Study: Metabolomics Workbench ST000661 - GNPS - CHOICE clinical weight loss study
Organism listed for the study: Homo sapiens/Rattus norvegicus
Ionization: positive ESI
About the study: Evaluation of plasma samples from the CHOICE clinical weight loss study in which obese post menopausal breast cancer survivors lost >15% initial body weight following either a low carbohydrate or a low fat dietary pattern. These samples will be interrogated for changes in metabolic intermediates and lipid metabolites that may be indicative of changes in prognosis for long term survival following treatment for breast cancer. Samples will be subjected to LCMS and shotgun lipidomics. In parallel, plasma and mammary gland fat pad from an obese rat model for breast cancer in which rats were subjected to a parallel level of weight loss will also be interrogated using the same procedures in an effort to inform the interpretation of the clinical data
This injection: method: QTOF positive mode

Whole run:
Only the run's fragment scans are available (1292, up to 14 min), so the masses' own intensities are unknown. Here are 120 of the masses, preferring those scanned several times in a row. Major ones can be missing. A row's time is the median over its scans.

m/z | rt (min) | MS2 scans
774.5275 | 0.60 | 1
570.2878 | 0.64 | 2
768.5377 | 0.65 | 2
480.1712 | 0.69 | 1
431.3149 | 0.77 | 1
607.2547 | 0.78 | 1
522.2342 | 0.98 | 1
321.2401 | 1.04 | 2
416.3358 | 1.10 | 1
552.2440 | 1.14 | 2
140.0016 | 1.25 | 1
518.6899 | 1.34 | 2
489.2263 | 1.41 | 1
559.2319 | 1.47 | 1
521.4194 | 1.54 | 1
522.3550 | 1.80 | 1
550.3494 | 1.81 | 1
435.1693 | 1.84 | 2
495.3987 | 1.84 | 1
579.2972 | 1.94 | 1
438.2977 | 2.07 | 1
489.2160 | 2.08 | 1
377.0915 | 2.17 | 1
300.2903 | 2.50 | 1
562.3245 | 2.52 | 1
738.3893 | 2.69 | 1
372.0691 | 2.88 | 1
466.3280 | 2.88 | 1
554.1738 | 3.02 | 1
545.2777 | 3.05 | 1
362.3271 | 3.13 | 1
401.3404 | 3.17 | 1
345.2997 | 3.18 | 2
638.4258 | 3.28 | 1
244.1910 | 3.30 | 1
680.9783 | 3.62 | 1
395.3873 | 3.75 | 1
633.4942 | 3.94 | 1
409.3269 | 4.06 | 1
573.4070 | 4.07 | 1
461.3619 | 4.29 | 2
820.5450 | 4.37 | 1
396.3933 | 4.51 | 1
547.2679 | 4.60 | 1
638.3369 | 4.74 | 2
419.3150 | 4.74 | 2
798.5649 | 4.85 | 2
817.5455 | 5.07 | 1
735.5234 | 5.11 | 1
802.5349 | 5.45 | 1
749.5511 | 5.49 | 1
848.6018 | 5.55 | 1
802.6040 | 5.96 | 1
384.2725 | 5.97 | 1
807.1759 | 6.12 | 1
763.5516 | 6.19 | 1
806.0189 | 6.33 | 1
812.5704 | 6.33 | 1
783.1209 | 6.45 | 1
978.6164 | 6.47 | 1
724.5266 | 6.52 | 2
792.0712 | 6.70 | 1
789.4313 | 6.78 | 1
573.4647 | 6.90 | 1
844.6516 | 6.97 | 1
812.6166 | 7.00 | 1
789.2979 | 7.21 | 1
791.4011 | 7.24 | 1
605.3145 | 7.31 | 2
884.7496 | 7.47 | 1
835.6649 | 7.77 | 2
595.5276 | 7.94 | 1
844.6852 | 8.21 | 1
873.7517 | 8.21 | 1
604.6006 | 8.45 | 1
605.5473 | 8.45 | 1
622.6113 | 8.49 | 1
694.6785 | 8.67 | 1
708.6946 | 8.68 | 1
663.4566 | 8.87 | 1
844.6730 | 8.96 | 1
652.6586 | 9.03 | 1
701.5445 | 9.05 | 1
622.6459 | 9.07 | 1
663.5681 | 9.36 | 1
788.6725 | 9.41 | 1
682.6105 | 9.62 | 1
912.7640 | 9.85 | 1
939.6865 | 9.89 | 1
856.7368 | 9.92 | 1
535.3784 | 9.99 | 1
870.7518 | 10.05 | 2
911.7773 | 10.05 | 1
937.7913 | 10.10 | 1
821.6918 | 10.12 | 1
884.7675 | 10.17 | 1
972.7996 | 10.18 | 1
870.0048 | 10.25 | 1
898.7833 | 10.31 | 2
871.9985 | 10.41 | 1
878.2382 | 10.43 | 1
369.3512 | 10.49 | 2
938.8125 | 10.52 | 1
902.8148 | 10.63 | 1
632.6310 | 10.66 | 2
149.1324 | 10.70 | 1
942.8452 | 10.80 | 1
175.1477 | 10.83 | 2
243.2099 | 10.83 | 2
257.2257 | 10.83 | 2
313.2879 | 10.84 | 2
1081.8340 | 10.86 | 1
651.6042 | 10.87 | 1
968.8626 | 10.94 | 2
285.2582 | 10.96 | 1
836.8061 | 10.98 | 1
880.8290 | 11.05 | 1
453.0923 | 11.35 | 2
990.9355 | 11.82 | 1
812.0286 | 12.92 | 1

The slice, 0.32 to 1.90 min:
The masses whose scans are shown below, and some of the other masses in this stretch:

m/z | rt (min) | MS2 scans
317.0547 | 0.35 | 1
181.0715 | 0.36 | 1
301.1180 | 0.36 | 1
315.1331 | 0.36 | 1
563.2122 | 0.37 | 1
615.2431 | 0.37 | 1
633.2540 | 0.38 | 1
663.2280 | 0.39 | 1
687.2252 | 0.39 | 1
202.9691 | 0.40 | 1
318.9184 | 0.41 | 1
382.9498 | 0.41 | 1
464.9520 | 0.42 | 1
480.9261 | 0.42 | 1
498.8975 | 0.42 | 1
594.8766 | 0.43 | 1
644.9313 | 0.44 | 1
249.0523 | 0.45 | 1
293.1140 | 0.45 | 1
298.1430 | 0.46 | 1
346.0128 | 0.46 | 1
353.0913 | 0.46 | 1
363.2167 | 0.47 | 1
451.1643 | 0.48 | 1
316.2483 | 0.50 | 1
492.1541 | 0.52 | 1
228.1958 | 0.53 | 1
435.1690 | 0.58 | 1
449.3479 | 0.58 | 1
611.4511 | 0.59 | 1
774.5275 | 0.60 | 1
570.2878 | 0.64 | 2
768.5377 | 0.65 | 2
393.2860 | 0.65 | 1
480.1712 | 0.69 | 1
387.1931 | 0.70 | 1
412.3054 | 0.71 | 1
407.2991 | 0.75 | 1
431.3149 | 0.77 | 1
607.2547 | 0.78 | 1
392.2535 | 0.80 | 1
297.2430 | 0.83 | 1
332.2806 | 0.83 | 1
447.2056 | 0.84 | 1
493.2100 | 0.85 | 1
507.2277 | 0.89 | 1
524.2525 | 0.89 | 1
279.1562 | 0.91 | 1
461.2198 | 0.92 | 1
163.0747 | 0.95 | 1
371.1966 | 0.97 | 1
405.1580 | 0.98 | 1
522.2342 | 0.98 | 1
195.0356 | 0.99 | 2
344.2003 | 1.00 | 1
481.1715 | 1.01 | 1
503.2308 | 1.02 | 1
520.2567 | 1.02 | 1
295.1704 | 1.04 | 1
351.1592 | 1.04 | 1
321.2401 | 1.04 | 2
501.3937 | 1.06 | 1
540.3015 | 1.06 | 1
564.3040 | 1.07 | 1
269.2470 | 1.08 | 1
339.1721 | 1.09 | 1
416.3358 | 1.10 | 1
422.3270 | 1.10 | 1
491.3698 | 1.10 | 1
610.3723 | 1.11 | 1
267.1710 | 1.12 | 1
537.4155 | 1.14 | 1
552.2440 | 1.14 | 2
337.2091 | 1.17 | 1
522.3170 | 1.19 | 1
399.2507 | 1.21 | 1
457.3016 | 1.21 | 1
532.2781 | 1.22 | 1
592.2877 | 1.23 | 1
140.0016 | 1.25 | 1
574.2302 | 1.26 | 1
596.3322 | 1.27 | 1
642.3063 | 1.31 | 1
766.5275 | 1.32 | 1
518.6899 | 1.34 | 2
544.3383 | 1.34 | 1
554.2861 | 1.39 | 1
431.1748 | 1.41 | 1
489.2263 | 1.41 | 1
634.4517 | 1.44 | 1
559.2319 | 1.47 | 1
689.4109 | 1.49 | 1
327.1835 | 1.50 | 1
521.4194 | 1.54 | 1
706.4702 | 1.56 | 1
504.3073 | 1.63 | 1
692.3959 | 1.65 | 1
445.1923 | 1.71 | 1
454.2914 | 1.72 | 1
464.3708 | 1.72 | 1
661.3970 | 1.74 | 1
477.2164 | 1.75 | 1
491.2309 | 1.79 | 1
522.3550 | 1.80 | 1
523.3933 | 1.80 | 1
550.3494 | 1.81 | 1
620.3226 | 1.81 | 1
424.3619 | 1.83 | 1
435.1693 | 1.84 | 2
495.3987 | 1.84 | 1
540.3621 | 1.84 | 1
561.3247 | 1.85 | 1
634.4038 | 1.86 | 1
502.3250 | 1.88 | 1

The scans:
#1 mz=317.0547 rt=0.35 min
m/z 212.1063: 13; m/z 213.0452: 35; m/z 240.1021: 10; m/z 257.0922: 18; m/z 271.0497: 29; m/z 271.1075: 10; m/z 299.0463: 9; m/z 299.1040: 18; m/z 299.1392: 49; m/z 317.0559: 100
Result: Likely metal adduct ion.

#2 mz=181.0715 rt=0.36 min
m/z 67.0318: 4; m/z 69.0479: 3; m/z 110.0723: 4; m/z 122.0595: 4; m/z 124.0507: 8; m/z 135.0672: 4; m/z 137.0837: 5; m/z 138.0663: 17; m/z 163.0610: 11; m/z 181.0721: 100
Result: Likely formula C7H8N4O2 ([M+H]+, ion C7H9N4O2+).
Peak assignments: m/z 110.0723 C5H8N3+ loss of C2HNO2 | m/z 124.0507 C5H6N3O+ loss of C2H3NO | m/z 135.0672 C6H7N4+ loss of CH2O2 | m/z 138.0663 C6H8N3O+ loss of HNCO | m/z 163.0610 C7H7N4O+ loss of H2O | m/z 181.0721 C7H9N4O2+ (precursor)
Candidates for C7H8N4O2 [M+H]+, with the chance of each: Theobromine, Cn1cnc2c1c(=O)[nH]c(=O)n2C, p=16% | 3,7-dimethyl-9H-purine-6,8-dione, Cn1cnc(=O)c2c1[nH]c(=O)n2C, p=7% | 1,7-dimethyl-9H-purine-6,8-dione, Cn1cnc2[nH]c(=O)n(C)c2c1=O, p=5% | 1,9-dimethyl-7H-purine-6,8-dione, Cn1cnc2c([nH]c(=O)n2C)c1=O, p=4% | something else, p=68%

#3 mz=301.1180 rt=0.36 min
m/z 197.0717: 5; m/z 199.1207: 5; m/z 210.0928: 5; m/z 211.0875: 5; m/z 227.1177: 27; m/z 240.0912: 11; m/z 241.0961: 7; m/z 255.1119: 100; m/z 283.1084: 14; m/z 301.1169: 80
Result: The ion is C16H17N2O4+. May be an in-source fragment.
Peak assignments: m/z 197.0717 C12H9N2O+ | m/z 210.0928 C14H12NO+ loss of C2H5NO3 | m/z 211.0875 C13H11N2O+ loss of C3H6O3 | m/z 227.1177 C14H15N2O+ loss of C2H2O3 | m/z 241.0961 C14H13N2O2+ loss of C2H4O2 | m/z 255.1119 C15H15N2O2+ loss of CH2O2 | m/z 283.1084 C16H15N2O3+ loss of H2O | m/z 301.1169 C16H17N2O4+ (precursor)

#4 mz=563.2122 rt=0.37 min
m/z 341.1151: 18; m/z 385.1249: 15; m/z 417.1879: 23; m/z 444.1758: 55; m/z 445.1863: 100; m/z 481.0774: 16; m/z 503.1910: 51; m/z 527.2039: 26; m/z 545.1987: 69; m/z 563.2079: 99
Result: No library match. Formula candidates: C27H30F3N4O6+ 0.17. Losses from the precursor: C2H4O2 to 503.1910.

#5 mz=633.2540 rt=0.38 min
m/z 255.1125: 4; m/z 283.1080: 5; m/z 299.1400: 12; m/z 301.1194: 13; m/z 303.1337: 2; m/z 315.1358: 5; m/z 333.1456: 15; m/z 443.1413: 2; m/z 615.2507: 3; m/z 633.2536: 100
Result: Likely formula C33H36N4O9 ([M+H]+, ion C33H37N4O9+). Likely class: Tetrapyrroles and derivatives.
Peak assignments: m/z 255.1125 C15H15N2O2+ | m/z 283.1080 C16H15N2O3+ | m/z 299.1400 C17H19N2O3+ | m/z 301.1194 C16H17N2O4+ | m/z 303.1337 C16H19N2O4+ | m/z 315.1358 C17H19N2O4+ | m/z 333.1456 C17H21N2O5+ | m/z 633.2536 C33H37N4O9+ (precursor)

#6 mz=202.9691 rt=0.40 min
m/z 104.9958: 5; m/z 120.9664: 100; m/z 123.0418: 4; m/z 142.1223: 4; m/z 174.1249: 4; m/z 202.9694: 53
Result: Likely salt cluster ion: C2H6O6PNa2+. This scan alone may not settle the call.

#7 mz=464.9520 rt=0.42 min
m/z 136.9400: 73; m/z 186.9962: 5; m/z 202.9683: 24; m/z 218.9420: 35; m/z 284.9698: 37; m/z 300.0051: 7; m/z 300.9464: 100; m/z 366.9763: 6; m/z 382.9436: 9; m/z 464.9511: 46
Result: Likely inorganic or metal-containing ion.

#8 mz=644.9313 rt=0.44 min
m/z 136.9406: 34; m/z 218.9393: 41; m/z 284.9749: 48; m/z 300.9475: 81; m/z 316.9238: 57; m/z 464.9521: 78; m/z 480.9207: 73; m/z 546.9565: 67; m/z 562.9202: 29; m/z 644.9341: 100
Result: Likely inorganic or metal-containing ion.

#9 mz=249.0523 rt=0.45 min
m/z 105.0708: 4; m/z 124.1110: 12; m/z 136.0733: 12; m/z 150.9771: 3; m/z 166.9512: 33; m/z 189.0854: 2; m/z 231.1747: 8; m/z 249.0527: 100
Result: Likely inorganic or metal-containing ion.

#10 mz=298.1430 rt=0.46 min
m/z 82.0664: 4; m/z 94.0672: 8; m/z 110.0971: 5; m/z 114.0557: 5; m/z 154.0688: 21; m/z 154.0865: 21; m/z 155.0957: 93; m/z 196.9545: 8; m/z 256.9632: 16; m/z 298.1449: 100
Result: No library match. Formula: undetermined. Low-mass fragments fit 114.0557 C5H8NO2+, 110.0971 C7H12N+.

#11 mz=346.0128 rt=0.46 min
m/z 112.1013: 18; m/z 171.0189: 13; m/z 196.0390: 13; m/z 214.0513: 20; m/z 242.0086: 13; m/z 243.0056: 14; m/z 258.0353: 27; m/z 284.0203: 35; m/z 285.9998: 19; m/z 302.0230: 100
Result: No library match. Formula: undetermined. Losses from the precursor: CO2 to 302.0230.

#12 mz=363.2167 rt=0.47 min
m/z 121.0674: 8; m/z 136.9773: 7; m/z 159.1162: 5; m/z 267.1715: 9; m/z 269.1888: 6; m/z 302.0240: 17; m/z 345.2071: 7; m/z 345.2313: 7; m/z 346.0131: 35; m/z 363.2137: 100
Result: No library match. Formula: undetermined. Losses from the precursor: H2O to 345.2071.

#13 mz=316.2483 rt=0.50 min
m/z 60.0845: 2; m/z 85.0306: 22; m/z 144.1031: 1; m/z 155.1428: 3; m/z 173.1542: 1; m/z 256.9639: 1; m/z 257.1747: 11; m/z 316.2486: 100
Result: [M+H]+ of CAR 10:0, C17H33NO4; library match, given at the level the spectrum supports. Compound class: acylcarnitine.
Peak assignments: m/z 155.1428 C10H19O+ | m/z 257.1747 C14H25O4+ loss of C3H9N | m/z 316.2486 C17H34NO4+ (precursor)

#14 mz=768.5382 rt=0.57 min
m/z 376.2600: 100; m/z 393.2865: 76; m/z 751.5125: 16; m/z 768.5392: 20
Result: Best ion formula, uncertain: C42H70N7O6+. This ion alone may not settle the call.
Peak assignments: m/z 376.2600 C21H34N3O3+ | m/z 393.2865 C21H37N4O3+ | m/z 751.5125 C42H67N6O6+ loss of NH3 | m/z 768.5392 C42H70N7O6+ (precursor)

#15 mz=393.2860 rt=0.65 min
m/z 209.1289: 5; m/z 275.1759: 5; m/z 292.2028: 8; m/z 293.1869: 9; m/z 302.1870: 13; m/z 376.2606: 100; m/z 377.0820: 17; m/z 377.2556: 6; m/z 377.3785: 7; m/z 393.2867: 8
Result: Tentatively CC(C)(C)C(=O)Nc1cc(NC(=O)C(C)(C)C)cc(NC(=O)C(C)(C)C)c1 (C21H33N3O3, [M+NH4]+). Likely class: Benzene and substituted derivatives.
Peak assignments: m/z 209.1289 C11H17N2O2+ | m/z 275.1759 C16H23N2O2+ | m/z 292.2028 C16H26N3O2+ | m/z 293.1869 C16H25N2O3+ | m/z 302.1870 C19H26O3+• | m/z 376.2606 C21H34N3O3+ loss of NH3 | m/z 377.2556 C20H33N4O3+ loss of CH4 | m/z 393.2867 C21H37N4O3+ (precursor)
Candidates for C21H33N3O3 [M+NH4]+, with the chance of each: CC(C)(C)C(=O)Nc1cc(NC(=O)C(C)(C)C)cc(NC(=O)C(C)(C)C)c1, p=64% | N-[3,5-bis(2-methylbutanoylamino)phenyl]-2-methylbutanamide, CCC(C)C(=O)Nc1cc(NC(=O)C(C)CC)cc(NC(=O)C(C)CC)c1, p=5% | something else, p=31%

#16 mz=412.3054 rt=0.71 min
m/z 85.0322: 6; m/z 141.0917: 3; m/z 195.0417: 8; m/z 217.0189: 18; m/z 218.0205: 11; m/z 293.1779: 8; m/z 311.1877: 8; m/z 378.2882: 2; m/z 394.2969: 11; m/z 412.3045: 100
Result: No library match. Formula: undetermined. Losses from the precursor: H2O to 394.2969. Low-mass fragments fit 141.0917 C8H13O2+.

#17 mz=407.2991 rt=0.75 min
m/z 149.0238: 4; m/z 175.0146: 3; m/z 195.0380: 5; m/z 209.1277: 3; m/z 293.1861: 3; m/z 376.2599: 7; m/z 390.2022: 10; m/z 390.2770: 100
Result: Likely formula C22H35N3O3 ([M+NH4]+, ion C22H39N4O3+).
Peak assignments: m/z 376.2599 C21H34N3O3+ loss of CH5N | m/z 390.2770 C22H36N3O3+ loss of NH3

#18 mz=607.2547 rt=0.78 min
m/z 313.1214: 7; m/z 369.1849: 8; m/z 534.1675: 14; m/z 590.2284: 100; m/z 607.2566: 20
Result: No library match. Formula candidates: C35H35N4O6+ 0.29. Losses from the precursor: NH3 to 590.2284.

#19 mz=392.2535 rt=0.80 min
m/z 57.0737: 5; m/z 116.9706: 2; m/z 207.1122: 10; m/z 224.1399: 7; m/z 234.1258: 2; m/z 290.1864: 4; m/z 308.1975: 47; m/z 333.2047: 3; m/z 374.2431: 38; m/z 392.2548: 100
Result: Likely formula C21H33N3O4 ([M+H]+, ion C21H34N3O4+). Likely class: Benzene and substituted derivatives.
Peak assignments: m/z 207.1122 C11H15N2O2+ | m/z 224.1399 C11H18N3O2+ | m/z 290.1864 C16H24N3O2+ | m/z 308.1975 C16H26N3O3+ loss of C5H8O | m/z 374.2431 C21H32N3O3+ loss of H2O | m/z 392.2548 C21H34N3O4+ (precursor)
Candidates for C21H33N3O4 [M+H]+, with the chance of each: CC(C)(C)C(=O)Nc1cc(NC(=O)C(C)(C)C)c(O)c(NC(=O)C(C)(C)C)c1 (in silico), p=4% | CC(C)CC(=O)Nc1cc(NC(=O)CC(C)C)c(O)c(NC(=O)CC(C)C)c1 (in silico), p=4% | CCCCC(=O)Nc1cc(NC(=O)CCCC)c(O)c(NC(=O)CCCC)c1 (in silico), p=3% | something else, p=89%

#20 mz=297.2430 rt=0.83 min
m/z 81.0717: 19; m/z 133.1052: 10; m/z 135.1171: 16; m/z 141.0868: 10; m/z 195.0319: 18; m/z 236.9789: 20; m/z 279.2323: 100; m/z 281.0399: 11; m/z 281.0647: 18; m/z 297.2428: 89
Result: Best ion formula, uncertain: C18H33O3+.
Peak assignments: m/z 135.1171 C10H15+ | m/z 279.2323 C18H31O2+ loss of H2O | m/z 297.2428 C18H33O3+ (precursor)

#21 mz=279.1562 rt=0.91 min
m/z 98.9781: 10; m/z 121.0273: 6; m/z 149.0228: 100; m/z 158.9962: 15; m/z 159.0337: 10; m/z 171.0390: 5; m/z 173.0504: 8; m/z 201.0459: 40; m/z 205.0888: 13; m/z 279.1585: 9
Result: Likely calcium adduct ion: CaC10H27N2O4+.

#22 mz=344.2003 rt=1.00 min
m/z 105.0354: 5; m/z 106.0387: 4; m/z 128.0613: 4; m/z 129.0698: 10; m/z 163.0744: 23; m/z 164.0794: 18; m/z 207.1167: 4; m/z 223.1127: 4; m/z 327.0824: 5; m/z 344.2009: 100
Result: Best ion formula, uncertain: C24H26NO+.

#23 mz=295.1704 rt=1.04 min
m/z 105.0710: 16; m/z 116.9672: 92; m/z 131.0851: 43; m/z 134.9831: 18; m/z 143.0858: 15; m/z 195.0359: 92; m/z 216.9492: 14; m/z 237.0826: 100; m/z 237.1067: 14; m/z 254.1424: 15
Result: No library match. Formula: undetermined. Low-mass fragments fit 143.0858 C11H11+, 131.0851 C10H11+, 105.0710 C8H9+.

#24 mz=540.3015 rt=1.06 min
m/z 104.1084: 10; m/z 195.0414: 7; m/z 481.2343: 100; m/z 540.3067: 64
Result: A weak lead: LPC 18:3, C26H48NO7P, [M+Na]+. This ion alone may not settle the call.
Peak assignments: m/z 481.2343 C23H39NaO7P+ loss of C3H9N | m/z 540.3067 C26H48NNaO7P+ (precursor)

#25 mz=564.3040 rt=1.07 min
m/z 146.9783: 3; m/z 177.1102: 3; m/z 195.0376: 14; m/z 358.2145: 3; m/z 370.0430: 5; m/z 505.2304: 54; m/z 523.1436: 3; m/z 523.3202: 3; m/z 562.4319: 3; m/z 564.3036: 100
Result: A weak lead: LPC 20:5, C28H48NO7P, [M+Na]+. This scan alone may not settle the call.
Peak assignments: m/z 505.2304 C25H39NaO7P+ loss of C3H9N | m/z 564.3036 C28H48NNaO7P+ (precursor)

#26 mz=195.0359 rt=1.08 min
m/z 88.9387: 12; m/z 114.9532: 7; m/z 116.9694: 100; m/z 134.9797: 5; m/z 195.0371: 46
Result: Likely inorganic or metal-containing ion.

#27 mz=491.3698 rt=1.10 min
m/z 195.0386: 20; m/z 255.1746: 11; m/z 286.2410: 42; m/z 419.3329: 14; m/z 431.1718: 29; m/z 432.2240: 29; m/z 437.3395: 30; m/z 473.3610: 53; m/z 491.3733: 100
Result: Best ion formula, uncertain: C30H51O5+. This scan alone may not settle the call.

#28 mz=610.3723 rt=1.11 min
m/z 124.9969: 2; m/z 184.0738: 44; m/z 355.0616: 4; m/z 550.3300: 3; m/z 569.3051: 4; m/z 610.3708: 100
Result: Likely formula C29H56NO10P ([M+H]+, ion C29H57NO10P+). Likely class: Glycerophospholipids.
Peak assignments: m/z 184.0738 C5H15NO4P+ | m/z 610.3708 C29H57NO10P+ (precursor)

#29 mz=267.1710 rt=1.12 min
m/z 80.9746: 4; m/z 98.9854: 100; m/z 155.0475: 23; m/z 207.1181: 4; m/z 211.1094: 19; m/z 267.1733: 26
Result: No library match. Formula candidates: C14H28KO2+ 0.29. Losses from the precursor: C4H8 to 211.1094.

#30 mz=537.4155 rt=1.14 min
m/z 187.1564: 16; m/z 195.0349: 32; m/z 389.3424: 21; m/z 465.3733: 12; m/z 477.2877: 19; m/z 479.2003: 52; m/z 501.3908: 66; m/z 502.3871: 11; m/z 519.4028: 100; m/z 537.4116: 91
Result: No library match. Formula: undetermined.

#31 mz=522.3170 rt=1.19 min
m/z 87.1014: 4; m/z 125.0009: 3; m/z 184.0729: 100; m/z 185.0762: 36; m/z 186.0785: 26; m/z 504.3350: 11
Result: Likely formula C25H48NO8P ([M+H]+, ion C25H49NO8P+). Likely class: Glycerophospholipids.
Peak assignments: m/z 184.0729 C5H15NO4P+

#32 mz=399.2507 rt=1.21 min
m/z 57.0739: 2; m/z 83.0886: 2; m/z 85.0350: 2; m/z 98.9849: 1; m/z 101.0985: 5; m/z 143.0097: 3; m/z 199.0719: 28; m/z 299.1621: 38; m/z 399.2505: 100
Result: Neutral formula C18H39O7P ([M+H]+); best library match Tri(butoxyethyl)phosphate, SMILES O=P(OCCOCCCC)(OCCOCCCC)OCCOCCCC. No standard was run, so an isomer is possible. Class: Organic phosphoric acids and derivatives.
Peak assignments: m/z 98.9849 H4O4P+ | m/z 143.0097 C2H8O5P+ | m/z 199.0719 C6H16O5P+ | m/z 299.1621 C12H28O6P+ | m/z 399.2505 C18H40O7P+ (precursor)

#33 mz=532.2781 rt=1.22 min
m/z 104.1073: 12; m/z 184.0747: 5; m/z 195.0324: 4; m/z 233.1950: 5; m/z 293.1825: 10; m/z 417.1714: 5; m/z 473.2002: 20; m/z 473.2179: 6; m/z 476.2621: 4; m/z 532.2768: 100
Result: Best ion formula, uncertain: C24H48KNO7P+.

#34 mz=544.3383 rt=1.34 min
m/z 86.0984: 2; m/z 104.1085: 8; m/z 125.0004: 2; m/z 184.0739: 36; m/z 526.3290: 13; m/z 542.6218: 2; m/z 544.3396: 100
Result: lysophosphatidylcholine; LPC 20:4; C28H50NO7P; [M+H]+. Double-bond position and branching are not determined.
Peak assignments: m/z 125.0004 C2H6O4P+ | m/z 184.0739 C5H15NO4P+ | m/z 526.3290 C28H49NO6P+ loss of H2O | m/z 544.3396 C28H51NO7P+ (precursor)

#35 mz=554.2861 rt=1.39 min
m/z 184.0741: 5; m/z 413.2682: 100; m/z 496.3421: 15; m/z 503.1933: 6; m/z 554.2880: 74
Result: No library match. Formula candidates: C28H45NO8P+ 0.14. Losses from the precursor: C2H8NO4P to 413.2682.

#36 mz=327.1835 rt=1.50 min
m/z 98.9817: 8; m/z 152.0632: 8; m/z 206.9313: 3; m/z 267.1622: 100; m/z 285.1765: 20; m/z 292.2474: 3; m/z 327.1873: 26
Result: Likely metal adduct ion.

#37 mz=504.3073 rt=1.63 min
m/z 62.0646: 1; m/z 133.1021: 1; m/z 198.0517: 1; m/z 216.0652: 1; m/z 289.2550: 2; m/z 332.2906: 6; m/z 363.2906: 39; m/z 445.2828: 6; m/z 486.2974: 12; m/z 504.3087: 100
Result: lysophosphatidylethanolamine; LPE 20:3; C25H46NO7P; [M+H]+. The chain is known only by its carbons and double bonds.
Peak assignments: m/z 363.2906 C23H39O3+ | m/z 486.2974 C25H45NO6P+ loss of H2O | m/z 504.3087 C25H47NO7P+ (precursor)

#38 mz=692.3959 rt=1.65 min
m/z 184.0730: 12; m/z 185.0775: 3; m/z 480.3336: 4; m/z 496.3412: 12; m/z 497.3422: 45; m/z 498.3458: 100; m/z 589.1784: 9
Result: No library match. Formula candidates: C35H59NNaO11+ 0.08.

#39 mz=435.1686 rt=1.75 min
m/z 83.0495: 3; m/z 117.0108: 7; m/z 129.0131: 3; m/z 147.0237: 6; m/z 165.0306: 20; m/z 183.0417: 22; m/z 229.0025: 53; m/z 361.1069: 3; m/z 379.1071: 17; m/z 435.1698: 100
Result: Likely formula C19H32O7P2 ([M+H]+, ion C19H33O7P2+).
Peak assignments: m/z 83.0495 C5H7O+ | m/z 165.0306 C5H10O4P+ | m/z 229.0025 C5H11O6P2+ | m/z 379.1071 C15H25O7P2+ loss of C4H8 | m/z 435.1698 C19H33O7P2+ (precursor)
Candidates for C19H32O7P2 [M+H]+, with the chance of each: CC(C)(C)c1ccc(OP2OCC(CO)(COP(O)O)CO2)c(C(C)(C)C)c1 (in silico), p=18% | something else, p=82%

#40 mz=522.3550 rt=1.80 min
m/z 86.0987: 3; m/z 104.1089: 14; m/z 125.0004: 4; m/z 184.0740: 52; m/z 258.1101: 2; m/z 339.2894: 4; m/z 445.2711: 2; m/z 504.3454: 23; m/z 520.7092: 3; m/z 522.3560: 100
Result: The ion is C26H53NO7P+. Likely class: Glycerophospholipids.
Peak assignments: m/z 125.0004 C2H6O4P+ | m/z 184.0740 C5H15NO4P+ | m/z 339.2894 C21H39O3+ | m/z 504.3454 C26H51NO6P+ loss of H2O | m/z 522.3560 C26H53NO7P+ (precursor)

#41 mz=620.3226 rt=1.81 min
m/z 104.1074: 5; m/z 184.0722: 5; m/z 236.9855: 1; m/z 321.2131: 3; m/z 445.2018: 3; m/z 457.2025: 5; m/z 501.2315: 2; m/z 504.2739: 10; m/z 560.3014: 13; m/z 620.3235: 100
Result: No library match. Formula: undetermined. Losses from the precursor: C2H4O2 to 560.3014. Low-mass fragments fit 104.1074 C5H14NO+. Possible markers: 104.1074 (choline).

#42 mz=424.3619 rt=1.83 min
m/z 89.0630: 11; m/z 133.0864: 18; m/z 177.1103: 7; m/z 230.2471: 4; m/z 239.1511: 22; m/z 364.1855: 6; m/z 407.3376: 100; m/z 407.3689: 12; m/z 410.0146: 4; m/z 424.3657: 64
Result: Tentatively Laureth-5, CCCCCCCCCCCCOCCOCCOCCOCCOCCO or a related isomer (C22H46O6, [M+NH4]+). This spectrum alone may not be enough to confirm it.
Peak assignments: m/z 230.2471 C14H32NO+ | m/z 407.3376 C22H47O6+ loss of NH3 | m/z 424.3657 C22H50NO6+ (precursor)
Candidates for C22H46O6 [M+NH4]+, with the chance of each: Laureth-5, CCCCCCCCCCCCOCCOCCOCCOCCOCCO, p=48% | something else, p=52%

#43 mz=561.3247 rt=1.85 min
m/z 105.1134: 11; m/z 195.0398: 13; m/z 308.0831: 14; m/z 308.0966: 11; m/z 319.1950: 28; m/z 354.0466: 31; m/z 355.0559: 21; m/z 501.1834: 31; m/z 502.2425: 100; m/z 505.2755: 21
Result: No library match. Formula: undetermined. Low-mass fragments fit 105.1134 C3H13N4+.

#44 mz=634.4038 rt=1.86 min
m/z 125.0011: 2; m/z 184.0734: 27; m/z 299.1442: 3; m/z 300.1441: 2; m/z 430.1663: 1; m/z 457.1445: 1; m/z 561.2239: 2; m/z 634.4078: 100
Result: A weak lead: PC 24:2;O, C32H60NO9P, [M+H]+.
Peak assignments: m/z 184.0734 C5H15NO4P+ | m/z 299.1442 C22H19O+ | m/z 300.1441 C14H22NO6+ | m/z 634.4078 C32H61NO9P+ (precursor)

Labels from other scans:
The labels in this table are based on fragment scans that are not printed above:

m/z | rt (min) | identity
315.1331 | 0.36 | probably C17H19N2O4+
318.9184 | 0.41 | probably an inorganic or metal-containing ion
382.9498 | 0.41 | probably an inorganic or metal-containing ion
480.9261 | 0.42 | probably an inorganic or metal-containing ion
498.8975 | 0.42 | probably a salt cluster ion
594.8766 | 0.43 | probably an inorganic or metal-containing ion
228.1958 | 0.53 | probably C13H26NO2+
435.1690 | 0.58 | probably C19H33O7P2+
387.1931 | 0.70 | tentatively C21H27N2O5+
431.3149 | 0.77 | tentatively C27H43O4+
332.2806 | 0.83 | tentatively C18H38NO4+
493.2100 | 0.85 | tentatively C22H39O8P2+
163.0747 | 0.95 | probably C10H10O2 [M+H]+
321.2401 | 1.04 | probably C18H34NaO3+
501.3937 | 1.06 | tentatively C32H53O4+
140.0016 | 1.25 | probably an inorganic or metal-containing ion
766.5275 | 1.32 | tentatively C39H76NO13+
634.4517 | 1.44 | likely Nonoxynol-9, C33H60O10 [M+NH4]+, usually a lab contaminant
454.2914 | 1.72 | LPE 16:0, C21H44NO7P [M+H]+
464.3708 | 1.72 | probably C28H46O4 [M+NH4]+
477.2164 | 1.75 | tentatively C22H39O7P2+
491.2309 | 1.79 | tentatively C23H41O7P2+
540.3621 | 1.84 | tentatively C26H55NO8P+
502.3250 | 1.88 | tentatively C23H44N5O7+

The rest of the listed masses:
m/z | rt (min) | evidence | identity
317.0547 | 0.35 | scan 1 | probably a metal adduct ion
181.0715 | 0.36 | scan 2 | probably C7H8N4O2 [M+H]+
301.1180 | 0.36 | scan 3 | C16H17N2O4+
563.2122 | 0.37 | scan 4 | unknown
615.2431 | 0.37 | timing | probably [M+H-H2O]+ of the molecule that gives 633.2540 (C33H36N4O9)
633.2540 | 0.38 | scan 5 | probably C33H36N4O9 [M+H]+
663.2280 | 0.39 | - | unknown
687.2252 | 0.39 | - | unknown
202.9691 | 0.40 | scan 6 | probably a salt cluster ion
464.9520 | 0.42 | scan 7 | probably an inorganic or metal-containing ion
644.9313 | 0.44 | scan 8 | probably an inorganic or metal-containing ion
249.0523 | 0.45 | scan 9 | probably an inorganic or metal-containing ion
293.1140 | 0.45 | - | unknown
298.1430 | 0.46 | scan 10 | unknown
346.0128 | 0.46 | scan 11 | unknown
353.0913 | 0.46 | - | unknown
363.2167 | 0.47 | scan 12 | unknown
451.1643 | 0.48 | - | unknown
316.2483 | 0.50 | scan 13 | putatively CAR 10:0, C17H33NO4 [M+H]+
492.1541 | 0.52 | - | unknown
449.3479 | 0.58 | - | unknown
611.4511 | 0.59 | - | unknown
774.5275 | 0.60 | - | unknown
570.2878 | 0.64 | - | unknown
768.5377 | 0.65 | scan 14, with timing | probably [2M+NH4]+ of the molecule that gives 393.2860 (C21H33N3O3), usually a lab contaminant
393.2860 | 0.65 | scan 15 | tentatively CC(C)(C)C(=O)Nc1cc(NC(=O)C(C)(C)C)cc(NC(=O)C(C)(C)C)c1, C21H33N3O3 [M+NH4]+, usually a lab contaminant
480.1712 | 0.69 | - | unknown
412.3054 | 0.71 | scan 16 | unknown
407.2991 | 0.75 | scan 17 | probably C22H35N3O3 [M+NH4]+
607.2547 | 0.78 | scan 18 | unknown
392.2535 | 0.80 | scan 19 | probably C21H33N3O4 [M+H]+
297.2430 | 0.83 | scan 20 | tentatively C18H33O3+
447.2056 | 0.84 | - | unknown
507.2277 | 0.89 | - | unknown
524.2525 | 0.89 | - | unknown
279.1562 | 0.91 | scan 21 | probably a calcium adduct ion
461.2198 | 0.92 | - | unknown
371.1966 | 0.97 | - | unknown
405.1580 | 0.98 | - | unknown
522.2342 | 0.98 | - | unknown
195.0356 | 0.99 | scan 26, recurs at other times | probably an inorganic or metal-containing ion (perhaps background, or a peak's tail)
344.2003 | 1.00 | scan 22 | tentatively C24H26NO+
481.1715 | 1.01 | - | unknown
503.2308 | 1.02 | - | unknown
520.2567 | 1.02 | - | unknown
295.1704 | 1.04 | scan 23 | unknown
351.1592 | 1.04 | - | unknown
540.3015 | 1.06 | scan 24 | tentatively LPC 18:3, C26H48NO7P [M+Na]+
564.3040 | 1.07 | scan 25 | tentatively LPC 20:5, C28H48NO7P [M+Na]+
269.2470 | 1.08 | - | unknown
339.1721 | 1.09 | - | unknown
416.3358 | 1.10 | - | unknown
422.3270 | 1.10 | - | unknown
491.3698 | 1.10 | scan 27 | tentatively C30H51O5+
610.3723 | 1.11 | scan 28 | probably C29H56NO10P [M+H]+
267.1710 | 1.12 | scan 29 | unknown
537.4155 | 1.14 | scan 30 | unknown
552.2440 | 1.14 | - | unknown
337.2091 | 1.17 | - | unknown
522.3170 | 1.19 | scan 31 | probably C25H48NO8P [M+H]+
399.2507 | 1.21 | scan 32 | putatively Tri(butoxyethyl)phosphate, C18H39O7P [M+H]+, usually a lab contaminant
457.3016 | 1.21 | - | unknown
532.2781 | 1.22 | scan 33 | tentatively C24H48KNO7P+
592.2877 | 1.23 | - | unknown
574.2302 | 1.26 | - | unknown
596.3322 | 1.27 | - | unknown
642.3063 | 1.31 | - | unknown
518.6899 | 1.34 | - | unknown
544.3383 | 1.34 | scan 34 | LPC 20:4, C28H50NO7P [M+H]+
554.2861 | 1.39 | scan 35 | unknown
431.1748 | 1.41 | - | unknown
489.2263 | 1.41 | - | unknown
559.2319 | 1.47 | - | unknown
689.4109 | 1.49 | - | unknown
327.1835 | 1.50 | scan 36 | probably a metal adduct ion
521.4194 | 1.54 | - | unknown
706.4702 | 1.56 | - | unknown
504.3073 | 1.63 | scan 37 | LPE 20:3, C25H46NO7P [M+H]+
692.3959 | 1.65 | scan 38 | unknown
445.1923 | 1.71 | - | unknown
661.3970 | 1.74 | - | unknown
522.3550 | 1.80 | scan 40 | C26H53NO7P+
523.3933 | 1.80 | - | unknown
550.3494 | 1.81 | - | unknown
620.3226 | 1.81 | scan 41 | unknown
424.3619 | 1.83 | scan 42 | tentatively Laureth-5 or an isomer, C22H46O6 [M+NH4]+, usually a lab contaminant
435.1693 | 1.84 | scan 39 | probably C19H32O7P2 [M+H]+
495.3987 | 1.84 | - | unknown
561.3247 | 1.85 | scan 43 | unknown
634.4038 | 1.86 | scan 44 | tentatively PC 24:2;O, C32H60NO9P [M+H]+

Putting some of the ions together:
- At 0.38 min, 2 masses probably come from one molecule, C33H36N4O9: 633.2540 [M+H]+ and 615.2431 [M+H-H2O]+.
- At 0.65 min, 2 masses probably come from one molecule, tentatively CC(C)(C)C(=O)Nc1cc(NC(=O)C(C)(C)C)cc(NC(=O)C(C)(C)C)c1 (C21H33N3O3), usually a lab contaminant: 393.2860 [M+NH4]+ and 768.5377 [2M+NH4]+.